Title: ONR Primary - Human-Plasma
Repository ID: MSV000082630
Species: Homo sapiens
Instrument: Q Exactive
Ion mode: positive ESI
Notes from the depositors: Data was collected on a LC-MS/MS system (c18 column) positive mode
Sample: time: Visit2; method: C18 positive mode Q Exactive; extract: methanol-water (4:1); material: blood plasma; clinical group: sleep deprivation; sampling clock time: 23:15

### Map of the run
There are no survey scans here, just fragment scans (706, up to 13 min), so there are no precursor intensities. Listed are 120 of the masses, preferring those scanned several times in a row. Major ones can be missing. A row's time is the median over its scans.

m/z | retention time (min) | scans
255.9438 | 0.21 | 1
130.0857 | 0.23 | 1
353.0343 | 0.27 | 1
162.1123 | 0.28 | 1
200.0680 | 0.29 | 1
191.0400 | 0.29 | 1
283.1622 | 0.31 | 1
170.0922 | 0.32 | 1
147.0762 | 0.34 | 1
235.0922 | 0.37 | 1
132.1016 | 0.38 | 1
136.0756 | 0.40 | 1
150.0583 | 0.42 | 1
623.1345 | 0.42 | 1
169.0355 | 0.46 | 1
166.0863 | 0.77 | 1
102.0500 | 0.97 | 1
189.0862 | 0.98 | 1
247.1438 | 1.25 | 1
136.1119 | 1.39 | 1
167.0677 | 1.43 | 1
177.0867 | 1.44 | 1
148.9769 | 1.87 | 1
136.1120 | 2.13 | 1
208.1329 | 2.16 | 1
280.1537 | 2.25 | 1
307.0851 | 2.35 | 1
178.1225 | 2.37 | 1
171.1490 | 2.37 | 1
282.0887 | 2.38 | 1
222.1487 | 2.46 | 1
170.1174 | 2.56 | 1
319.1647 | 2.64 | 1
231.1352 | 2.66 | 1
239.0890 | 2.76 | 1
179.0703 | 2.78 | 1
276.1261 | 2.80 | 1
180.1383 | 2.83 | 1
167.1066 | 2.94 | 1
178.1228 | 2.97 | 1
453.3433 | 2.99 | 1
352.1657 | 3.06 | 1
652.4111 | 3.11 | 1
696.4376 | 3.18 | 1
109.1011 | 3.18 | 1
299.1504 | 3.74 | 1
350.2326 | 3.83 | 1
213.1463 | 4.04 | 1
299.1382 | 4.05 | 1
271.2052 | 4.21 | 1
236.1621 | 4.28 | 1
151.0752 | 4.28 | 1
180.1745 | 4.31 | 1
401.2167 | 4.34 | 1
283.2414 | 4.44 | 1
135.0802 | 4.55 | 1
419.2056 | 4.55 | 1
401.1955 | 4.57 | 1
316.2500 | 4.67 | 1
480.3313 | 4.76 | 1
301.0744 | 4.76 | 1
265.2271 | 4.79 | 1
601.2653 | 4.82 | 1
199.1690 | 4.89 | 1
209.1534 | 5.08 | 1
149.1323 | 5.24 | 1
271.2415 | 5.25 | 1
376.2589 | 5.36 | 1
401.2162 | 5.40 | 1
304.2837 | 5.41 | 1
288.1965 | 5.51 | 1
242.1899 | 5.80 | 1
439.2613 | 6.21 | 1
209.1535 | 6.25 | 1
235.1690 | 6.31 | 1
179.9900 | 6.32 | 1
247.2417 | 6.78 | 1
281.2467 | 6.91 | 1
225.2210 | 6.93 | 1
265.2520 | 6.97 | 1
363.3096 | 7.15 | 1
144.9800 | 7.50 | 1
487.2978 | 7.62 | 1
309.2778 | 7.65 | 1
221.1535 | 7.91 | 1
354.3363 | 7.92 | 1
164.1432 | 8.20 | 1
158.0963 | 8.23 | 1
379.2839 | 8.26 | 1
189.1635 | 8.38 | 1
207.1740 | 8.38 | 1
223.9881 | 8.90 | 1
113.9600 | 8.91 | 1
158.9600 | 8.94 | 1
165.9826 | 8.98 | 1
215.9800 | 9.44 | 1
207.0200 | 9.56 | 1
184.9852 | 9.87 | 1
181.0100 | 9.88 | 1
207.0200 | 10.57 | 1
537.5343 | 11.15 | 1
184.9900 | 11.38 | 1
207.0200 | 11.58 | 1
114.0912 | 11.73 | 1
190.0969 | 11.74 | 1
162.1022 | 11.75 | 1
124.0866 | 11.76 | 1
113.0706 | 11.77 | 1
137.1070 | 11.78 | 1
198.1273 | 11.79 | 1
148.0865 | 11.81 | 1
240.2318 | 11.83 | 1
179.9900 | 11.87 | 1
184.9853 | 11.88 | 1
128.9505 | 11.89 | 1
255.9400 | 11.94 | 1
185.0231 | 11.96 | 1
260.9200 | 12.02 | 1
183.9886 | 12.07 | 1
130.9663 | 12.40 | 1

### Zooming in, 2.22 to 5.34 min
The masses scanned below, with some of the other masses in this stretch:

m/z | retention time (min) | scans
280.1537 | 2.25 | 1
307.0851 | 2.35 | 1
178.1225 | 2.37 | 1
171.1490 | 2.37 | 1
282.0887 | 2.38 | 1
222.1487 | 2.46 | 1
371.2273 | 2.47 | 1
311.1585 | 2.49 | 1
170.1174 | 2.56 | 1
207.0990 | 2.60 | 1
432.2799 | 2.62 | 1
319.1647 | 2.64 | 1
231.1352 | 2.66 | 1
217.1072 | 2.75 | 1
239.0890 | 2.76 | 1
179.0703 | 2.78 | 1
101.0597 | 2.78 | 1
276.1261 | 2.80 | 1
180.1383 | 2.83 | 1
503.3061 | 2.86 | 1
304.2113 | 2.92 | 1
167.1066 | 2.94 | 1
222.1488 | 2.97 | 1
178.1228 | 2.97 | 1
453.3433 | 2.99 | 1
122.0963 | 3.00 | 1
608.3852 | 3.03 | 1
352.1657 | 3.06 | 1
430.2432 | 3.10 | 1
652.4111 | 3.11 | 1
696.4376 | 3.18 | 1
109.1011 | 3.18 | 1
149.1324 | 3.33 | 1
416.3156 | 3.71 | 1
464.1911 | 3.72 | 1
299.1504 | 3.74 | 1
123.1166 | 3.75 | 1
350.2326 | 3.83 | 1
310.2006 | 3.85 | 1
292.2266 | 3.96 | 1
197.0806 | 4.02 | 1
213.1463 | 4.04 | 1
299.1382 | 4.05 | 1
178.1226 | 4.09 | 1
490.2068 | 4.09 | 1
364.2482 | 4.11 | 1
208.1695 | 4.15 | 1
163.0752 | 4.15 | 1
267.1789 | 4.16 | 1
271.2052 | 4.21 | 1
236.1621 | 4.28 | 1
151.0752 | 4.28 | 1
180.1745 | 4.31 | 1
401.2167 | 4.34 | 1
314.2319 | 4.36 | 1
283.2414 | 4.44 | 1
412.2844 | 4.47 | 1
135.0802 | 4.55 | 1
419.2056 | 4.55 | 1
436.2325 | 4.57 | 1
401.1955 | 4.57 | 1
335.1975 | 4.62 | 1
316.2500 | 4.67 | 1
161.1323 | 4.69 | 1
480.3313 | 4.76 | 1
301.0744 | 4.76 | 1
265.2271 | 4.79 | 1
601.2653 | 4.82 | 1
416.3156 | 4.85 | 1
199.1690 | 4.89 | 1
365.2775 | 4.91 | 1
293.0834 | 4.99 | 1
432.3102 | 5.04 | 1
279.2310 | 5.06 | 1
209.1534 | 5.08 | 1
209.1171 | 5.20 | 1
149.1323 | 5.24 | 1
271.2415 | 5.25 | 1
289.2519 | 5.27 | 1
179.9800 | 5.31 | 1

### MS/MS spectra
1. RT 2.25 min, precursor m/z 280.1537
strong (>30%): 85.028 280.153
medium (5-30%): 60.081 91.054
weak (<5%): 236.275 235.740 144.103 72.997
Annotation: Composition C15H22NO4+; not identified further. Estimated probability 1.00.
Peaks: 280.153: C15H22NO4+ (precursor); 91.054: C7H7+; 85.028: C4H5O2+; 60.081: C3H10N+

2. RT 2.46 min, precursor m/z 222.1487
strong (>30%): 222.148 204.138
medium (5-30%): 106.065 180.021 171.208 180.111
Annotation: Composition C13H20NO2+; not identified further. Estimated probability 0.99.
Peaks: 222.148: C13H20NO2+ (precursor); 204.138: C13H18NO+ loss of H2O; 106.065: C7H8N+

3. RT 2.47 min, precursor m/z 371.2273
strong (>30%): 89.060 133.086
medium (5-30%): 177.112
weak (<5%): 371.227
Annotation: Best structure, with high confidence: Octaethylene glycol, OCCOCCOCCOCCOCCOCCOCCOCCO (C16H34O9, [M+H]+). Estimated probability 0.92. Likely class: Organooxygen compounds.
Peaks: 371.227: C16H35O9+ (precursor); 177.112: C8H17O4+ (*CCOCCOCCOCCO); 133.086: C6H13O3+ (*CCOCCOCCO); 89.060: C4H9O2+ (*CCOCCO)
Possible structures for C16H34O9 [M+H]+ (probability): Octaethylene glycol, OCCOCCOCCOCCOCCOCCOCCOCCO: 92%; none of these: 8%

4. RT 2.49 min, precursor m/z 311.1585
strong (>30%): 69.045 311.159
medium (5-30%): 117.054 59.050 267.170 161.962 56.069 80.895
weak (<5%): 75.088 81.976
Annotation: Small ions: 117.054 C5H9O3+, 69.045 C3H5N2+.

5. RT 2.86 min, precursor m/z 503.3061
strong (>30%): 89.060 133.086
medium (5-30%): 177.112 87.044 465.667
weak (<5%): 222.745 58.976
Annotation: Likely undecaethylene glycol, OCCOCCOCCOCCOCCOCCOCCOCCOCCOCCOCCO (C22H46O12, [M+H]+). Estimated probability 0.86.
Peaks: 177.112: C8H17O4+ (*CCOCCOCCOCCO); 133.086: C6H13O3+ (*CCOCCOCCO); 89.060: C4H9O2+ (*CCOCCO); 87.044: C4H7O2+
Possible structures for C22H46O12 [M+H]+ (probability): undecaethylene glycol, OCCOCCOCCOCCOCCOCCOCCOCCOCCOCCOCCO: 86%; none of these: 14%

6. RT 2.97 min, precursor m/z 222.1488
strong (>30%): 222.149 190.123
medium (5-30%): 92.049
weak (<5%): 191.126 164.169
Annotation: Composition C13H20NO2+; not identified further. Estimated probability 0.99.
Peaks: 222.149: C13H20NO2+ (precursor); 190.123: C12H16NO+ loss of CH4O; 92.049: C6H6N+

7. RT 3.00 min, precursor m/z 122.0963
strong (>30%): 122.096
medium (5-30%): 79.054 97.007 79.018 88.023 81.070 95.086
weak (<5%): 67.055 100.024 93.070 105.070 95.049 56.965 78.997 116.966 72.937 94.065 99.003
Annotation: Composition C8H12N+; not identified further. Estimated probability 0.94.
Peaks: 122.096: C8H12N+ (precursor); 105.070: C8H9+ loss of NH3; 95.086: C7H11+ loss of HCN; 94.065: C6H8N+ loss of C2H4; 93.070: C7H9+ loss of CH3N; 81.070: C6H9+ loss of C2H3N; 79.054: C6H7+ loss of C2H5N; 67.055: C5H7+ loss of C3H5N

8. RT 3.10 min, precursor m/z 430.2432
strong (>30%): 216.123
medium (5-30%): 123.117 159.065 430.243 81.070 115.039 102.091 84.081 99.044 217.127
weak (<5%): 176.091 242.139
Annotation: Composition C21H36NO8+; not identified further. Estimated probability 0.99.
Peaks: 430.243: C21H36NO8+ (precursor); 216.123: C10H18NO4+; 176.091: C7H14NO4+; 159.065: C7H11O4+; 123.117: C9H15+; 115.039: C5H7O3+; 102.091: C5H12NO+; 99.044: C5H7O2+; 84.081: C5H10N+; 81.070: C6H9+

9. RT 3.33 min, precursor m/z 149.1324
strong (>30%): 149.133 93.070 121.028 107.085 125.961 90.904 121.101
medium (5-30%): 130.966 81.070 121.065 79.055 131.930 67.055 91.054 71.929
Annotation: Composition C11H17+; not identified further. Estimated probability 1.00.
Peaks: 149.133: C11H17+ (precursor); 121.101: C9H13+ loss of C2H4; 107.085: C8H11+ loss of C3H6; 93.070: C7H9+ loss of C4H8; 91.054: C7H7+ loss of C4H10; 81.070: C6H9+ loss of C5H8; 79.055: C6H7+ loss of C5H10; 67.055: C5H7+ loss of C6H10

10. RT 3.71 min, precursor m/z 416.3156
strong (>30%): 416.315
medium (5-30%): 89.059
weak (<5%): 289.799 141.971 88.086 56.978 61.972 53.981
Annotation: Tentative composition C26H42NO3+.

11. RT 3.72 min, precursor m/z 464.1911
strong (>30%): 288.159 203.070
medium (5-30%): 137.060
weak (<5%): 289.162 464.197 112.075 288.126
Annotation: C23H30NO9+; most likely C23H29NO9 as [M+H]+. No structure assigned. Estimated probability 0.98.
Peaks: 288.159: C17H22NO3+; 203.070: C12H11O3+; 137.060: C8H9O2+
Possible structures for C23H29NO9 [M+H]+ (probability): COc1cc(C=CC=CC(=O)N2CCCCC2)ccc1OC1OC(C(=O)O)C(O)C(O)C1O (in silico): 21%; COc1ccc(C=CC=CC(=O)N2CCCCC2)cc1OC1OC(C(=O)O)C(O)C(O)C1O (in silico): 3%; none of these: 76%

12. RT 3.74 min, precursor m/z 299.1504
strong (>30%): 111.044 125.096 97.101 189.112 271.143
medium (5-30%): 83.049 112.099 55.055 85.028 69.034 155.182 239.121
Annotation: Small ions: 125.096 C8H13O+, 111.044 C6H7O2+, 97.101 C7H13+, 85.028 C4H5O2+, 83.049 C5H7O+, 69.034 C4H5O+, 55.055 C4H7+.

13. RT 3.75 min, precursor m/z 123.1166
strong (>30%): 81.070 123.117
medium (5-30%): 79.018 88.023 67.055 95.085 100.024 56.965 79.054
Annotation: Composition C9H15+; not identified further. Estimated probability 1.00.
Peaks: 123.117: C9H15+ (precursor); 95.085: C7H11+ loss of C2H4; 81.070: C6H9+ loss of C3H6; 79.054: C6H7+ loss of C3H8; 67.055: C5H7+ loss of C4H8

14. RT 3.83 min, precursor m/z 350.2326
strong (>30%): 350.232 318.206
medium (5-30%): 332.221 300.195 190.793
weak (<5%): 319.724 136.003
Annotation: C20H32NO4+; most likely C20H31NO4 as [M+H]+. No structure assigned. Estimated probability 0.86.
Peaks: 350.232: C20H32NO4+ (precursor); 332.221: C20H30NO3+ loss of H2O; 318.206: C19H28NO3+ loss of CH4O; 300.195: C19H26NO2+

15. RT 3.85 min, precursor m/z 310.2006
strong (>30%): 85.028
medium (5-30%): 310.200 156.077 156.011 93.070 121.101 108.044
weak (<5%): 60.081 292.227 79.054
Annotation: Composition C17H28NO4+; not identified further. Estimated probability 0.94.
Peaks: 310.200: C17H28NO4+ (precursor); 121.101: C9H13+; 108.044: C6H6NO+; 93.070: C7H9+; 85.028: C4H5O2+

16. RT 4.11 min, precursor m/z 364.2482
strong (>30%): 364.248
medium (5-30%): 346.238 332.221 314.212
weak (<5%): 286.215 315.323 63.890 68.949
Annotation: C21H34NO4+; most likely C21H33NO4 as [M+H]+. No structure assigned. Estimated probability 0.96.
Peaks: 364.248: C21H34NO4+ (precursor); 346.238: C21H32NO3+ loss of H2O; 332.221: C20H30NO3+ loss of CH4O; 286.215: C19H28NO+ loss of C2H6O3
Possible structures for C21H33NO4 [M+H]+ (probability): CCN1CC2CCC(OC)C34C2CC(C13)C1(O)CC(O)C2CC4C1C2O (in silico): 6%; COC1CC2(O)C3CC4C5(C)CCC(O)C4(C4CC1C(O)C42)C3N(C)C5 (in silico): 5%; none of these: 89%

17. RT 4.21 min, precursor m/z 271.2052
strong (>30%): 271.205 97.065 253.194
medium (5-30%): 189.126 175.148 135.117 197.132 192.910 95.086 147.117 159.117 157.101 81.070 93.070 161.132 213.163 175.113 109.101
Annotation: Composition C19H27O+; not identified further. Estimated probability 1.00.
Peaks: 271.205: C19H27O+ (precursor); 253.194: C19H25+ loss of H2O; 213.163: C16H21+ loss of C3H6O; 197.132: C15H17+ loss of C4H10O; 189.126: C13H17O+ loss of C6H10; 175.148: C13H19+ loss of C6H8O; 161.132: C12H17+; 159.117: C12H15+; 157.101: C12H13+; 147.117: C11H15+; 135.117: C10H15+; 109.101: C8H13+; 97.065: C6H9O+; 95.086: C7H11+; 93.070: C7H9+; 81.070: C6H9+

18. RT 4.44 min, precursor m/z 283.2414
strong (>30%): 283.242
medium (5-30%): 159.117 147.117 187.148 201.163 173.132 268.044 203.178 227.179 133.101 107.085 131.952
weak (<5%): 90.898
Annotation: Tentative composition C21H31+. Estimated probability 0.76.
Peaks: 283.242: C21H31+ (precursor); 227.179: C17H23+ loss of C4H8; 203.178: C15H23+ loss of C6H8; 201.163: C15H21+ loss of C6H10; 187.148: C14H19+ loss of C7H12; 173.132: C13H17+; 159.117: C12H15+; 147.117: C11H15+; 133.101: C10H13+; 107.085: C8H11+

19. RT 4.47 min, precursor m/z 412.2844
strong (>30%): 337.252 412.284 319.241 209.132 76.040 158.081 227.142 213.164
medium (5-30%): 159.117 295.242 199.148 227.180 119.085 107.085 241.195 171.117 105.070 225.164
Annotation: Composition C26H38NO3+; not identified further. Estimated probability 0.99. Likely class: Steroids and steroid derivatives.
Peaks: 412.284: C26H38NO3+ (precursor); 337.252: C24H33O+ loss of C2H5NO2; 319.241: C24H31+ loss of C2H7NO3; 295.242: C22H31+; 241.195: C18H25+; 227.180: C17H23+; 227.142: C16H19O+; 225.164: C17H21+; 213.164: C16H21+; 209.132: C16H17+; 199.148: C15H19+; 171.117: C13H15+; 159.117: C12H15+; 158.081: C7H12NO3+; 119.085: C9H11+; 107.085: C8H11+; 105.070: C8H9+; 76.040: C2H6NO2+

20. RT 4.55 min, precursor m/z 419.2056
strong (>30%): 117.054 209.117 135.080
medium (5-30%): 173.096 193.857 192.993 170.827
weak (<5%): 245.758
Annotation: C23H31O7+; most likely C23H30O7 as [M+H]+. No structure assigned. Estimated probability 1.00. Likely class: Benzene and substituted derivatives.
Peaks: 209.117: C12H17O3+; 173.096: C12H13O+; 135.080: C9H11O+; 117.054: C5H9O3+
Possible structures for C23H30O7 [M+H]+ (probability): CC(=O)OCC(O)COc1ccc(C(C)(C)c2ccc(OCC(O)CO)cc2)cc1 (in silico): 14%; CC(=O)OC(CO)COc1ccc(C(C)(C)c2ccc(OCC(O)CO)cc2)cc1 (in silico): 5%; none of these: 81%

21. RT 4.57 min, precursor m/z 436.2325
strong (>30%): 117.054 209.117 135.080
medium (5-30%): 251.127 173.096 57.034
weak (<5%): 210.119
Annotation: Comes out with scan 20, and the two masses fit one molecule, C23H30O7, as [M+H]+ there and [M+NH4]+ here. So this ion is probably C23H34NO7+.
Peaks: 251.127: C14H19O4+; 209.117: C12H17O3+; 173.096: C12H13O+; 135.080: C9H11O+; 117.054: C5H9O3+; 57.034: C3H5O+
Possible structures for C23H30O7 [M+NH4]+ (probability): CC(=O)OCC(O)COc1ccc(C(C)(C)c2ccc(OCC(O)CO)cc2)cc1 (in silico): 20%; CC(=O)OC(CO)COc1ccc(C(C)(C)c2ccc(OCC(O)CO)cc2)cc1 (in silico): 4%; none of these: 76%

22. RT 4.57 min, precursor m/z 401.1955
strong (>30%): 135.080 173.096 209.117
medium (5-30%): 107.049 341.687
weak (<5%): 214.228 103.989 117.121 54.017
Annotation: Comes out with scan 20, and the two masses fit one molecule, C23H30O7, as [M+H]+ there and [M+H-H2O]+ here. The ion is then C23H29O6+.
Peaks: 209.117: C12H17O3+; 173.096: C12H13O+; 135.080: C9H11O+; 107.049: C7H7O+

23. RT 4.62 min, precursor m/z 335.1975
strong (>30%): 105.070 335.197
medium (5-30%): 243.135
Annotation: C19H23N6+; most likely C19H22N6 as [M+H]+. No structure assigned. Estimated probability 0.97.
Peaks: 335.197: C19H23N6+ (precursor); 243.135: C12H15N6+ loss of C7H8; 105.070: C8H9+
Possible structures for C19H22N6 [M+H]+ (probability): 2-N,4-N-bis(2-phenylethyl)-1,3,5-triazine-2,4,6-triamine, Nc1nc(NCCc2ccccc2)nc(NCCc2ccccc2)n1: 5%; Cc1ccccc1CNc1nc(N)nc(NCc2ccccc2C)n1 (in silico): 5%; Cc1ccc(CNc2nc(N)nc(NCc3ccc(C)cc3)n2)cc1 (in silico): 3%; none of these: 87%

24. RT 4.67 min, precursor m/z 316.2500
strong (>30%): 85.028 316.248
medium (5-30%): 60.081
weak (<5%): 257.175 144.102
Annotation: Small ions: 85.028 C4H5O2+, 60.081 C3H10N+.

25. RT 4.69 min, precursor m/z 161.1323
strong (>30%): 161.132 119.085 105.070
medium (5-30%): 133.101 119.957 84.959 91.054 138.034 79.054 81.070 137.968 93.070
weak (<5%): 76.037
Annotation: Composition C12H17+; not identified further. Estimated probability 1.00.
Peaks: 161.132: C12H17+ (precursor); 133.101: C10H13+ loss of C2H4; 119.085: C9H11+ loss of C3H6; 105.070: C8H9+ loss of C4H8; 93.070: C7H9+ loss of C5H8; 91.054: C7H7+ loss of C5H10; 81.070: C6H9+ loss of C6H8; 79.054: C6H7+ loss of C6H10

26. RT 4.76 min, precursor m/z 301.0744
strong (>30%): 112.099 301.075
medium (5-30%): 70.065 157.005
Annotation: Tentative composition C14H13N4O2S+. A better scan would help confirm this.

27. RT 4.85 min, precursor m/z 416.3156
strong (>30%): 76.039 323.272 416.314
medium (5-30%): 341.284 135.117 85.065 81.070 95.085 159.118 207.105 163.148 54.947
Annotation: Composition C26H42NO3+; not identified further. Estimated probability 1.00.
Peaks: 416.314: C26H42NO3+ (precursor); 341.284: C24H37O+ loss of C2H5NO2; 323.272: C24H35+ loss of C2H7NO3; 163.148: C12H19+; 159.118: C12H15+; 135.117: C10H15+; 95.085: C7H11+; 85.065: C5H9O+; 81.070: C6H9+; 76.039: C2H6NO2+

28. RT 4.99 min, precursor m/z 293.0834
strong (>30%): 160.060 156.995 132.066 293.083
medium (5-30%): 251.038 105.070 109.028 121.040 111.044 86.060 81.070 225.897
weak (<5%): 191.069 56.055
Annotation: Composition C15H17O4S+; not identified further. Much of the strong signal is not assigned to this ion.

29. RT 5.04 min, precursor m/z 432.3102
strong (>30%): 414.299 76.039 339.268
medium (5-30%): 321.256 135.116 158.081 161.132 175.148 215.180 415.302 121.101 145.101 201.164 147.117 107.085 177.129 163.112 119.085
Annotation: Composition C26H42NO4+; not identified further. Estimated probability 1.00.
Peaks: 414.299: C26H40NO3+ loss of H2O; 339.268: C24H35O+ loss of C2H7NO3; 215.180: C16H23+; 201.164: C15H21+; 175.148: C13H19+; 163.112: C11H15O+; 161.132: C12H17+; 158.081: C7H12NO3+; 147.117: C11H15+; 145.101: C11H13+; 135.116: C10H15+; 121.101: C9H13+; 119.085: C9H11+; 107.085: C8H11+; 76.039: C2H6NO2+

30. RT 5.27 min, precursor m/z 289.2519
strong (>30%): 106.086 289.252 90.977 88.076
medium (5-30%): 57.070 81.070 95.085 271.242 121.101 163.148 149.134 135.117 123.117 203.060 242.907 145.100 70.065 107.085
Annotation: Losses from the precursor: H2O to 271.242. Small ions: 163.148 C12H19+, 135.117 C10H15+, 123.117 C9H15+, 121.101 C9H13+, 107.085 C8H11+, 95.085 C7H11+, 88.076 C4H10NO+, 81.070 C6H9+, 70.065 C4H8N+, 57.070 C4H9+.

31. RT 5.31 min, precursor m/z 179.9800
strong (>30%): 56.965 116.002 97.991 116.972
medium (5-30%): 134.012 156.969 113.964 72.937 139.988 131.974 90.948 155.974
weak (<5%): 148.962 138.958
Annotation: Likely inorganic or metal-containing ion. Estimated probability 0.80.

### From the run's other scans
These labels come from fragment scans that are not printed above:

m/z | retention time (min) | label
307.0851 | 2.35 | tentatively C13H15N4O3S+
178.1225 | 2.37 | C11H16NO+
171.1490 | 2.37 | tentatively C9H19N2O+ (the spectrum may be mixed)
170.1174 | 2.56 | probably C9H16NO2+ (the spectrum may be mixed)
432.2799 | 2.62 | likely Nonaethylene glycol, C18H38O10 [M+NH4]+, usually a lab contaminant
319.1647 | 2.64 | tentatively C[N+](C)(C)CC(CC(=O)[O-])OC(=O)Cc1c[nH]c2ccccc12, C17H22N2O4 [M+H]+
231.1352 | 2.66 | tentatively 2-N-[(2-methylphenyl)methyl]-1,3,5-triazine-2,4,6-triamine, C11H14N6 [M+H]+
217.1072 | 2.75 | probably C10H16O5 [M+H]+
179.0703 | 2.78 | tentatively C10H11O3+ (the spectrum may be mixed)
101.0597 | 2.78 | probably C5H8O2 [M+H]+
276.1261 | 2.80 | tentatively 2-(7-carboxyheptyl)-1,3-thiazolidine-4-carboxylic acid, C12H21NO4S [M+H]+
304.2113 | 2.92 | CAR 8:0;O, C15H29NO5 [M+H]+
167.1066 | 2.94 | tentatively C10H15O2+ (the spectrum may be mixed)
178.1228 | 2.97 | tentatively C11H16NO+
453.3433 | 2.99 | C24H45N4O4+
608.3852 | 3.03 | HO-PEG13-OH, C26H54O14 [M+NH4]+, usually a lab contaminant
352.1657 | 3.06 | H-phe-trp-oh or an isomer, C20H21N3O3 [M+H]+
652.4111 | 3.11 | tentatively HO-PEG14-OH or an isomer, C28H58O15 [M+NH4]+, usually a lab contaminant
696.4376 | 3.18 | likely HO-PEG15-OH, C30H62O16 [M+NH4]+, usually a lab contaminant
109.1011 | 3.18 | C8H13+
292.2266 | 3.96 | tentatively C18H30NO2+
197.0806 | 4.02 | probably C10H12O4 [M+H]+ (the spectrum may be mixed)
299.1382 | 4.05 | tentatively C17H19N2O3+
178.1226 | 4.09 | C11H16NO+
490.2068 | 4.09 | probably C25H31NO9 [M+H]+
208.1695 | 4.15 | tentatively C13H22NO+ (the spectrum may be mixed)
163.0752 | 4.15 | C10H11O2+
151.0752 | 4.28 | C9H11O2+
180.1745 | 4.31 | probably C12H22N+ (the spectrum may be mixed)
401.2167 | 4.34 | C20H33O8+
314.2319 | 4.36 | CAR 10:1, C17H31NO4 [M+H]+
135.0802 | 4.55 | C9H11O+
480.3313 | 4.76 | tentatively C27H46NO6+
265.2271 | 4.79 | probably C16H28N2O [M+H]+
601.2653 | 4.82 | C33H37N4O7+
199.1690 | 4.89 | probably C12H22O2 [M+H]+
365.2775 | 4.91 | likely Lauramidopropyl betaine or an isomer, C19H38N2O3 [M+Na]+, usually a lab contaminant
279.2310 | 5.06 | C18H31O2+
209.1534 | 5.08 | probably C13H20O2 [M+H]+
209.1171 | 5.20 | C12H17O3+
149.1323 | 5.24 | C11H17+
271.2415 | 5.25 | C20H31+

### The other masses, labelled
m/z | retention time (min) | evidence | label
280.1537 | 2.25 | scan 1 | C15H22NO4+
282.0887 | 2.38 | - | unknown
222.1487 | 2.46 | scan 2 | C13H20NO2+
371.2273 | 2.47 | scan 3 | Octaethylene glycol, C16H34O9 [M+H]+, usually a lab contaminant
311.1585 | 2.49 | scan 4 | unknown
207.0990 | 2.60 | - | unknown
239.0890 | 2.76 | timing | probably [M+Na]+ of the molecule that gives 217.1072 (C10H16O5)
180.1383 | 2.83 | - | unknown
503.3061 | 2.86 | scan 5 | likely undecaethylene glycol, C22H46O12 [M+H]+, usually a lab contaminant
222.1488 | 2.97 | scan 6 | C13H20NO2+
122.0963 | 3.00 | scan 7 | C8H12N+
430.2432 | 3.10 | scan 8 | C21H36NO8+
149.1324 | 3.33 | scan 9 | C11H17+
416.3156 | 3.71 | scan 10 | tentatively C26H42NO3+
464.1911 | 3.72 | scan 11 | probably C23H29NO9 [M+H]+
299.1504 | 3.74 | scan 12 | unknown
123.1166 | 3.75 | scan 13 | C9H15+
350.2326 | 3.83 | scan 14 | probably C20H31NO4 [M+H]+
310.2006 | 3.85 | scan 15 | C17H28NO4+
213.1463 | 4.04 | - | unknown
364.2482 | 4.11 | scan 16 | probably C21H33NO4 [M+H]+
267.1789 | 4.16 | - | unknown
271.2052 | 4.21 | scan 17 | C19H27O+
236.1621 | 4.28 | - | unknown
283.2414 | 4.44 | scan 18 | tentatively C21H31+
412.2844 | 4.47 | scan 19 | C26H38NO3+
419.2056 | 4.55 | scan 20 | probably C23H30O7 [M+H]+
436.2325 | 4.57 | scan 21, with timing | probably [M+NH4]+ of the molecule that gives 419.2056 (C23H30O7)
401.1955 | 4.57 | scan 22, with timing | probably [M+H-H2O]+ of the molecule that gives 419.2056 (C23H30O7)
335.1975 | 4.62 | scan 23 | probably C19H22N6 [M+H]+
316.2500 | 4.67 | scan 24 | unknown
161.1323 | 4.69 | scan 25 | C12H17+
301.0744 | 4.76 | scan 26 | tentatively C14H13N4O2S+
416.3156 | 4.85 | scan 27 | C26H42NO3+
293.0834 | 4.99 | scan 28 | probably C15H17O4S+ (the spectrum may be mixed)
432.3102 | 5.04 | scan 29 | C26H42NO4+
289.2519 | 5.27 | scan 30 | unknown
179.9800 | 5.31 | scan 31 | probably an inorganic or metal-containing ion

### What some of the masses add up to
- At 2.75 min, 2 masses probably come from one molecule, C10H16O5: 217.1072 [M+H]+ and 239.0890 [M+Na]+.
- At 4.55 min, 3 masses probably come from one molecule, C23H30O7: 419.2056 [M+H]+, 436.2325 [M+NH4]+ and 401.1955 [M+H-H2O]+.